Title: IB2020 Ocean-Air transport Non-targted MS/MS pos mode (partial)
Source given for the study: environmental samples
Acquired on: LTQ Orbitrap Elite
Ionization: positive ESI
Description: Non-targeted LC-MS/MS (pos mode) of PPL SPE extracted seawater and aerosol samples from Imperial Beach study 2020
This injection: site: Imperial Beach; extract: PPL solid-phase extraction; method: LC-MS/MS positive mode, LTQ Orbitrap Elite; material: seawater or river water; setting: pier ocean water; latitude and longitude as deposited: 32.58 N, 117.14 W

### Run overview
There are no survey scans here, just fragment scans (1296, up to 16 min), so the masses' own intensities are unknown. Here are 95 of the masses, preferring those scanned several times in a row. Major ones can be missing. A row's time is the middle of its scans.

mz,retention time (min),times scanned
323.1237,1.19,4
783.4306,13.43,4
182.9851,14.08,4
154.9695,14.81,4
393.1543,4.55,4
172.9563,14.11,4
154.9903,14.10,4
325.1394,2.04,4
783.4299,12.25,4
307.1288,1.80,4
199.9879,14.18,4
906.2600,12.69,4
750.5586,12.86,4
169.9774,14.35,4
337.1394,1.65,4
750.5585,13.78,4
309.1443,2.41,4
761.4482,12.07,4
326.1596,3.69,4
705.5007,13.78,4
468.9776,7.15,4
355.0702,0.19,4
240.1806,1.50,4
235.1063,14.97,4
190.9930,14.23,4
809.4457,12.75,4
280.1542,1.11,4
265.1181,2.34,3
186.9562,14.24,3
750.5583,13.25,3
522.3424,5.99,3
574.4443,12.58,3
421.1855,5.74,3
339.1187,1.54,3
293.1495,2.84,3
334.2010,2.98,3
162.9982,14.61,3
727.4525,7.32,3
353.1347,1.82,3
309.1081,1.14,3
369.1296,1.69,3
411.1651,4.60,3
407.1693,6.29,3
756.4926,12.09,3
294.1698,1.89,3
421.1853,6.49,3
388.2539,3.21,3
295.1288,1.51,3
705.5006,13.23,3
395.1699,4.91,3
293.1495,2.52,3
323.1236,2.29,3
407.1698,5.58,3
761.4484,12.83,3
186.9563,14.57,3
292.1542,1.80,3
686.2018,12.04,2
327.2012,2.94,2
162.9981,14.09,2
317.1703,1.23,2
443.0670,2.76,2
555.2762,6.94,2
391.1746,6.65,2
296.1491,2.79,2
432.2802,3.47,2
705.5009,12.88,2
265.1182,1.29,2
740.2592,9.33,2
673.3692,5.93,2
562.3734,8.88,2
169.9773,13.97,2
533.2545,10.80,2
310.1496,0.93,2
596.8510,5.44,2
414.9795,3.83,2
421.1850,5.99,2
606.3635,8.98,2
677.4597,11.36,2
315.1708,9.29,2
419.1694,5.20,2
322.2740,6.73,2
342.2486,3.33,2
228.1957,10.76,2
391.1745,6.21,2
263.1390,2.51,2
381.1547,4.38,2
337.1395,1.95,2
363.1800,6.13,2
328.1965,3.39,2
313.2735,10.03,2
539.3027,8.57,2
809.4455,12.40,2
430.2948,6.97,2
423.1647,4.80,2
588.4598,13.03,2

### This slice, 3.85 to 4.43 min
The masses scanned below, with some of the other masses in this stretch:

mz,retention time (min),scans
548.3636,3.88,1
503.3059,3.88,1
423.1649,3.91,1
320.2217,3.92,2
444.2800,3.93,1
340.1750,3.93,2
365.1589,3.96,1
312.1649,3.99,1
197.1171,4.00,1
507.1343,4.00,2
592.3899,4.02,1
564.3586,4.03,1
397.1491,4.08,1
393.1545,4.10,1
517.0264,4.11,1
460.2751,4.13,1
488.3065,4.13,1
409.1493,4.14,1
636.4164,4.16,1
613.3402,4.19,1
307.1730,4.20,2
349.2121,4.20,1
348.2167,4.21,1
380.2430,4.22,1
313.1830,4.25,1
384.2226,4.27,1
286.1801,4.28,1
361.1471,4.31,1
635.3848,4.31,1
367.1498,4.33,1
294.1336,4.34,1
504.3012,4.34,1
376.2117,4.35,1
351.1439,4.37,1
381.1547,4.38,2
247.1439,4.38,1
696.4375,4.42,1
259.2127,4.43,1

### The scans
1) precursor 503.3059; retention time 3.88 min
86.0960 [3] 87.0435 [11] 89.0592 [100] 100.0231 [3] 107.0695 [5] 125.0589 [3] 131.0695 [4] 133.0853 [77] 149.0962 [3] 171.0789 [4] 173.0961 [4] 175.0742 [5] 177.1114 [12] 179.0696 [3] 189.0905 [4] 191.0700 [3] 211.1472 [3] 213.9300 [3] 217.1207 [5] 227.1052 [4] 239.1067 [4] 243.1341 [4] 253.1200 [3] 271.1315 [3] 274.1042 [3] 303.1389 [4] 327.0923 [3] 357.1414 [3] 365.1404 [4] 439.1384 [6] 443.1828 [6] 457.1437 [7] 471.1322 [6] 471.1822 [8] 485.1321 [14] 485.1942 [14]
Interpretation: [M+H]+ of C22H46O12, probably undecaethylene glycol, OCCOCCOCCOCCOCCOCCOCCOCCOCCOCCOCCO. Class: Organooxygen compounds.
Candidates for C22H46O12 [M+H]+, with the chance of each: undecaethylene glycol, OCCOCCOCCOCCOCCOCCOCCOCCOCCOCCOCCO 0.83; not listed 0.17
Fragment ions: m/z 87.0435 C4H7O2+; m/z 89.0592 C4H9O2+; m/z 107.0695 C4H11O3+; m/z 131.0695 C6H11O3+; m/z 133.0853 C6H13O3+; m/z 171.0789 C12H11O+; m/z 173.0961 C12H13O+; m/z 175.0742 C11H11O2+; m/z 177.1114 C8H17O4+; m/z 189.0905 C12H13O2+; m/z 217.1207 C14H17O2+

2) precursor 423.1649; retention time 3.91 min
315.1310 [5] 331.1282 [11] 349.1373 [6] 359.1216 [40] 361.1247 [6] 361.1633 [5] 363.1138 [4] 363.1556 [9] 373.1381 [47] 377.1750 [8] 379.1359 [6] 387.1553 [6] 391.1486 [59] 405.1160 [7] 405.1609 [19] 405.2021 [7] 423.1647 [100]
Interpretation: The ion is C21H27O9+. This scan alone may not settle the call.

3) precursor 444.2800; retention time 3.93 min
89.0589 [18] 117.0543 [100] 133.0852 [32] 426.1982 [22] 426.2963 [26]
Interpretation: Ion C19H42NO10+, likely [M+NH4]+ of C19H38O10; structure open. Class: Carboxylic acids and derivatives. This scan alone may not settle the call.
Candidates for C19H38O10 [M+NH4]+, with the chance of each: CCOC(=O)CCOCCOCCOCCOCCOCCOCCOCCO 0.29; CCOCCOCCOCCOCCOCCOCCOCCOCC(=O)OC 0.18; not listed 0.53
Fragment ions: m/z 89.0589 C4H9O2+; m/z 117.0543 C5H9O3+; m/z 133.0852 C6H13O3+

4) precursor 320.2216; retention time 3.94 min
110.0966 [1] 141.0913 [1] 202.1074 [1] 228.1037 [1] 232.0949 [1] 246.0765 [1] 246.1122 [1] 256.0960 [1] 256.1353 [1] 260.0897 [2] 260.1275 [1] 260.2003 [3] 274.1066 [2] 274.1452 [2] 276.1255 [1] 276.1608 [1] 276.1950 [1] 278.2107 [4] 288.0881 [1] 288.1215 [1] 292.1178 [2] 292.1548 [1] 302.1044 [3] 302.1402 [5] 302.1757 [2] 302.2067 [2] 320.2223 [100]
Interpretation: Ion C19H30NO3+, likely [M+H]+ of C19H29NO3; structure open.

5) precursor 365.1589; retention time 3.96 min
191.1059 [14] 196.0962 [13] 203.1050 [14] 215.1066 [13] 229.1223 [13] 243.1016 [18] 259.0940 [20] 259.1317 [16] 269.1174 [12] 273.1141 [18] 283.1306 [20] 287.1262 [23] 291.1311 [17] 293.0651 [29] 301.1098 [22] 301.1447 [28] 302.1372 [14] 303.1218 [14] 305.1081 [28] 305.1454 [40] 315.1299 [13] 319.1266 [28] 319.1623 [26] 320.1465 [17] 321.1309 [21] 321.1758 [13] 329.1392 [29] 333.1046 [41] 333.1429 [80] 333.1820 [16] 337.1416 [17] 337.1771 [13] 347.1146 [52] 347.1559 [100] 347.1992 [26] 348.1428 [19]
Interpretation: Reads as metal adduct ion.

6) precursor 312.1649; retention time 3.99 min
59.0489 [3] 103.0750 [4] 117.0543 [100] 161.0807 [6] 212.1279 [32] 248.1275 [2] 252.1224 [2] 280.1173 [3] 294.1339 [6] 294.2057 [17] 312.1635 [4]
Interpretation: The ion is C12H26NO8+. Class: Carboxylic acids and derivatives.
Fragment ions: m/z 103.0750 C5H11O2+; m/z 117.0543 C5H9O3+; m/z 161.0807 C7H13O4+; m/z 212.1279 C11H18NO3+; m/z 312.1635 C12H26NO8+ (precursor)

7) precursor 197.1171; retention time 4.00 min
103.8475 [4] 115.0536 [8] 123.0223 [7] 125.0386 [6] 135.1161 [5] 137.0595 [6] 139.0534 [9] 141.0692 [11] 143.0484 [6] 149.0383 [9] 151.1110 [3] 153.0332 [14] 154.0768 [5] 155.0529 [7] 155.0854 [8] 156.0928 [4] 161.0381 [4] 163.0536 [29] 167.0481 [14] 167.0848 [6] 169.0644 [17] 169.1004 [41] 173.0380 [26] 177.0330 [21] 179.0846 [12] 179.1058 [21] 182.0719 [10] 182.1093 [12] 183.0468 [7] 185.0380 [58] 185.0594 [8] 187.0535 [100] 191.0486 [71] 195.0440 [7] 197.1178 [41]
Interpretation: The ion is C11H17O3+. This scan alone may not settle the call.

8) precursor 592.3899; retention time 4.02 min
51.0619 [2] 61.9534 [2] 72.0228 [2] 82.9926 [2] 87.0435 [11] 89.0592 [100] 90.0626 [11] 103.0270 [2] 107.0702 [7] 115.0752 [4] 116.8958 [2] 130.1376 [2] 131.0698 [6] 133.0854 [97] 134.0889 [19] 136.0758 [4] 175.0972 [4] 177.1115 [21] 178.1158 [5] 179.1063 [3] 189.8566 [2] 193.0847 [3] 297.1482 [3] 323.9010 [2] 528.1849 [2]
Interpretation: Ion C26H58NO13+, likely [M+NH4]+ of C26H54O13; structure open. Class: Organooxygen compounds.
Candidates for C26H54O13 [M+NH4]+, with the chance of each: CCOCCOCCOCCOCCOCCOCCOCCOCCOCCOCCOCCOCCO 0.43; OCCOCCOCCOCCOCCOCCCCOCCOCCOCCOCCOCCOCCO 0.05; not listed 0.52
Fragment ions: m/z 87.0435 C4H7O2+; m/z 89.0592 C4H9O2+; m/z 107.0702 C4H11O3+; m/z 131.0698 C6H11O3+; m/z 133.0854 C6H13O3+; m/z 177.1115 C8H17O4+

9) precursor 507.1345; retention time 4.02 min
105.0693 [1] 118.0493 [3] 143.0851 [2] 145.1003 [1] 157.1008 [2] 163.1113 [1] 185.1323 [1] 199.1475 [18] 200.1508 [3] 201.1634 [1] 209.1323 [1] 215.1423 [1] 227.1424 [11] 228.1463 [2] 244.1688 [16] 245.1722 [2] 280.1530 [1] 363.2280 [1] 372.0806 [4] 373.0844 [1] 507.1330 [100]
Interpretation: By mass alone: 157.1008 C12H13+, 143.0851 C11H11+, 118.0493 C4H8NO3+.

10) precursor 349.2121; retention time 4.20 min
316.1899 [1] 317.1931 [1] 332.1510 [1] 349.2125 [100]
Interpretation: Tentative composition C19H29N2O4+.

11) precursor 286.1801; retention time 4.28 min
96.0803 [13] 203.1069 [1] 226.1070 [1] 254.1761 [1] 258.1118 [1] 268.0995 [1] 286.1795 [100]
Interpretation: Tentative composition C18H24NO2+. This scan alone may not settle the call.
Fragment ions: m/z 96.0803 C6H10N+; m/z 286.1795 C18H24NO2+ (precursor)

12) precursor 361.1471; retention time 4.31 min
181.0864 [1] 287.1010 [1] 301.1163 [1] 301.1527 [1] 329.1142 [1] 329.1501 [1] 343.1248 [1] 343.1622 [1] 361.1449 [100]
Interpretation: Tentative composition C14H26NaO9+. Another ion of the same compound would help confirm this.

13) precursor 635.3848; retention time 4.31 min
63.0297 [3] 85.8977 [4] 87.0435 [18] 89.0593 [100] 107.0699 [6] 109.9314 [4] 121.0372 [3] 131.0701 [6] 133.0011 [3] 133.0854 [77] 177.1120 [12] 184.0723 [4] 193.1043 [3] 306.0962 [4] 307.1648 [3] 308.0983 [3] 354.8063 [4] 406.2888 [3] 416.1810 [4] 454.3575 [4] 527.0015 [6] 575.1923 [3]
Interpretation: [M+H]+ of C28H58O15, probably HO-PEG14-OH, OCCOCCOCCOCCOCCOCCOCCOCCOCCOCCOCCOCCOCCOCCO. Class: Organooxygen compounds.
Candidates for C28H58O15 [M+H]+, with the chance of each: HO-PEG14-OH, OCCOCCOCCOCCOCCOCCOCCOCCOCCOCCOCCOCCOCCOCCO 0.81; not listed 0.19
Fragment ions: m/z 87.0435 C4H7O2+; m/z 89.0593 C4H9O2+; m/z 107.0699 C4H11O3+; m/z 131.0701 C6H11O3+; m/z 133.0854 C6H13O3+; m/z 177.1120 C8H17O4+

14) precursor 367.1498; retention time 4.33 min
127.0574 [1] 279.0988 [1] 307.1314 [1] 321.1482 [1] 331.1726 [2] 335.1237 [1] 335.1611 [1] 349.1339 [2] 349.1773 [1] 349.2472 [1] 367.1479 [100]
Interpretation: Tentative composition C17H23N2O7+. This spectrum alone may not be enough to confirm it.

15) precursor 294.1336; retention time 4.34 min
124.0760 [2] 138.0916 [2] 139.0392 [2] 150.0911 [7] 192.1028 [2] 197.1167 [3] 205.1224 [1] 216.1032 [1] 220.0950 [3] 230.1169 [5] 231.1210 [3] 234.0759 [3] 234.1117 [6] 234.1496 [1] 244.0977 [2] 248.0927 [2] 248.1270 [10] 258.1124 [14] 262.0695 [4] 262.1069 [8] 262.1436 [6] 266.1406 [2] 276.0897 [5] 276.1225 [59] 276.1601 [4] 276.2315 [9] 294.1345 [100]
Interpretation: Formula candidates: C15H20NO5+, score 0.96. Top candidate: [M+H]+ of C15H19NO5. Assuming C15H20NO5+: fragment formulas: 276.1225 C15H18NO4+, 262.1069 C14H16NO4+, 248.1270 C14H18NO3+, 234.1117 C13H16NO3+, 234.0759 C12H12NO4+, 230.1169 C14H16NO2+, 220.0950 C12H14NO3+, 197.1167 C11H17O3+, 150.0911 C9H12NO+. Neutral losses: H2O to 276.1225, CH4O to 262.1069, 2 H2O to 258.1124, CH2O2 to 248.1270.

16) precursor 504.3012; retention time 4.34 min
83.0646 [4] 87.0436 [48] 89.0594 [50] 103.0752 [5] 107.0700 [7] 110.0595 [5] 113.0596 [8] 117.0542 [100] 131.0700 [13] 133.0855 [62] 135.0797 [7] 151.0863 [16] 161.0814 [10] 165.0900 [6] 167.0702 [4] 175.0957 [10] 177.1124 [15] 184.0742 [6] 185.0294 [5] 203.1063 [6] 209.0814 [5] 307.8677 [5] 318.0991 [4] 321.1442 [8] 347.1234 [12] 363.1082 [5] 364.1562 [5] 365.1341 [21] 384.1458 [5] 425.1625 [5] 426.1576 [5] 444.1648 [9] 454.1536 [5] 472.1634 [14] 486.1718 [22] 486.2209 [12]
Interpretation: Ion C21H46NO12+, likely [M+NH4]+ of C21H42O12; structure open. Class: Carboxylic acids and derivatives.
Candidates for C21H42O12 [M+NH4]+, with the chance of each: COC(=O)COCCOCCOCCOCCOCCOCCOCCOCCOCCO 0.31; O=C(O)CCOCCOCCOCCOCCOCCOCCOCCOCCOCCO 0.18; not listed 0.51
Fragment ions: m/z 87.0436 C4H7O2+; m/z 89.0594 C4H9O2+; m/z 103.0752 C5H11O2+; m/z 107.0700 C4H11O3+; m/z 113.0596 C6H9O2+; m/z 117.0542 C5H9O3+; m/z 131.0700 C6H11O3+; m/z 133.0855 C6H13O3+; m/z 135.0797 C9H11O+; m/z 165.0900 C10H13O2+; m/z 167.0702 C9H11O3+; m/z 175.0957 C8H15O4+; m/z 177.1124 C8H17O4+; m/z 185.0294 C4H9O8+; m/z 203.1063 C13H15O2+

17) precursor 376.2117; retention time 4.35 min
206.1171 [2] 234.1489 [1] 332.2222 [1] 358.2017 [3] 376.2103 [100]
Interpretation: Ion C21H30NO5+, likely [M+H]+ of C21H29NO5; structure open.

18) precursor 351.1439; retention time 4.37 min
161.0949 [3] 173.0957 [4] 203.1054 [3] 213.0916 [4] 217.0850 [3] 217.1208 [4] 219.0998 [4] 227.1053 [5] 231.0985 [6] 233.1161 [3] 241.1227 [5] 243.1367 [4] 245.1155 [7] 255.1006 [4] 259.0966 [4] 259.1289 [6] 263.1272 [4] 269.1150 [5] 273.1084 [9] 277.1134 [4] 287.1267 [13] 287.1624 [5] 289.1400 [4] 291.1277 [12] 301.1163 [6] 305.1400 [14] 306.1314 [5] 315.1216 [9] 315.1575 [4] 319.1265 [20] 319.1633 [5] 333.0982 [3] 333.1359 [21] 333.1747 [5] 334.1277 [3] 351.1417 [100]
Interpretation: The ion is C18H23O7+. This scan alone may not settle the call.

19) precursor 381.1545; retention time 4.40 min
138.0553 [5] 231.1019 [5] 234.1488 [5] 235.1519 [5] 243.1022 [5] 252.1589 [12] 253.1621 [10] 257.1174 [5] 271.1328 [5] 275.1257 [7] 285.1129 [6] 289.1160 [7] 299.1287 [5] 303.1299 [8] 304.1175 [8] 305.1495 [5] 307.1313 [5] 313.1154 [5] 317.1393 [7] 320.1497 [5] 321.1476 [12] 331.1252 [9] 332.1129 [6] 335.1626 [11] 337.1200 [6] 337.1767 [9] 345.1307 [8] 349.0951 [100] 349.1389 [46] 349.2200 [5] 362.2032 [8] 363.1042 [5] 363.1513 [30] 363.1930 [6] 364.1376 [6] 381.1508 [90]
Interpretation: The ion is C19H25O8+. This scan alone may not settle the call.

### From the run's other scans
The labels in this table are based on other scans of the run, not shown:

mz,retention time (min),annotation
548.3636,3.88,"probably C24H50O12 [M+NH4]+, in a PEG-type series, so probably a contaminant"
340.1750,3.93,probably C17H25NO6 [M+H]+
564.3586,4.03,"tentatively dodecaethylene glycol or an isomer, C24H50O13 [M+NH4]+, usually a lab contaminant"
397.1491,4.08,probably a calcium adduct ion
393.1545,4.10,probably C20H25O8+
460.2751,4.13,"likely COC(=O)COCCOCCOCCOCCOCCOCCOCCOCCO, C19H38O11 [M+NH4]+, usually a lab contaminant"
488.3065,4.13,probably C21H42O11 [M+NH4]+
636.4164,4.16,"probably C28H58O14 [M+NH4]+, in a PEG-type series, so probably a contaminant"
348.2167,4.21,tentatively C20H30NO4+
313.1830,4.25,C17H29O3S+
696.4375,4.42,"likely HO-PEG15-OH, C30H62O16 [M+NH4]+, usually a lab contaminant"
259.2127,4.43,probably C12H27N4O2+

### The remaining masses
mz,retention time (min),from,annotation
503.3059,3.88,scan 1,"likely undecaethylene glycol, C22H46O12 [M+H]+, usually a lab contaminant"
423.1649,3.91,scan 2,probably C21H27O9+
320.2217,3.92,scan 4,probably C19H29NO3 [M+H]+
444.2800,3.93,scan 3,probably C19H38O10 [M+NH4]+
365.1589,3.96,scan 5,probably a metal adduct ion
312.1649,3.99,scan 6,C12H26NO8+
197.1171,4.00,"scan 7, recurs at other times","probably C11H17O3+ (perhaps background, or a peak's tail)"
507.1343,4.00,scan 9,no label
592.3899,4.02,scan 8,"probably C26H54O13 [M+NH4]+, in a PEG-type series, so probably a contaminant"
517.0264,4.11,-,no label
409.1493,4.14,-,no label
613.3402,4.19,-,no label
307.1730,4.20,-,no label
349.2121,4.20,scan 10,tentatively C19H29N2O4+
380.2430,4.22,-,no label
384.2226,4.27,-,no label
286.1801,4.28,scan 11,tentatively C18H24NO2+
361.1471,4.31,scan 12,tentatively C14H26NaO9+
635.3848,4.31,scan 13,"likely HO-PEG14-OH, C28H58O15 [M+H]+, usually a lab contaminant"
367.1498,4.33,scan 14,tentatively C17H23N2O7+
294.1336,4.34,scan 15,no label
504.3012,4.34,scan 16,probably C21H42O12 [M+NH4]+
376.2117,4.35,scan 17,probably C21H29NO5 [M+H]+
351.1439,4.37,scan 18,probably C18H23O7+
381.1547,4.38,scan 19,probably C19H25O8+
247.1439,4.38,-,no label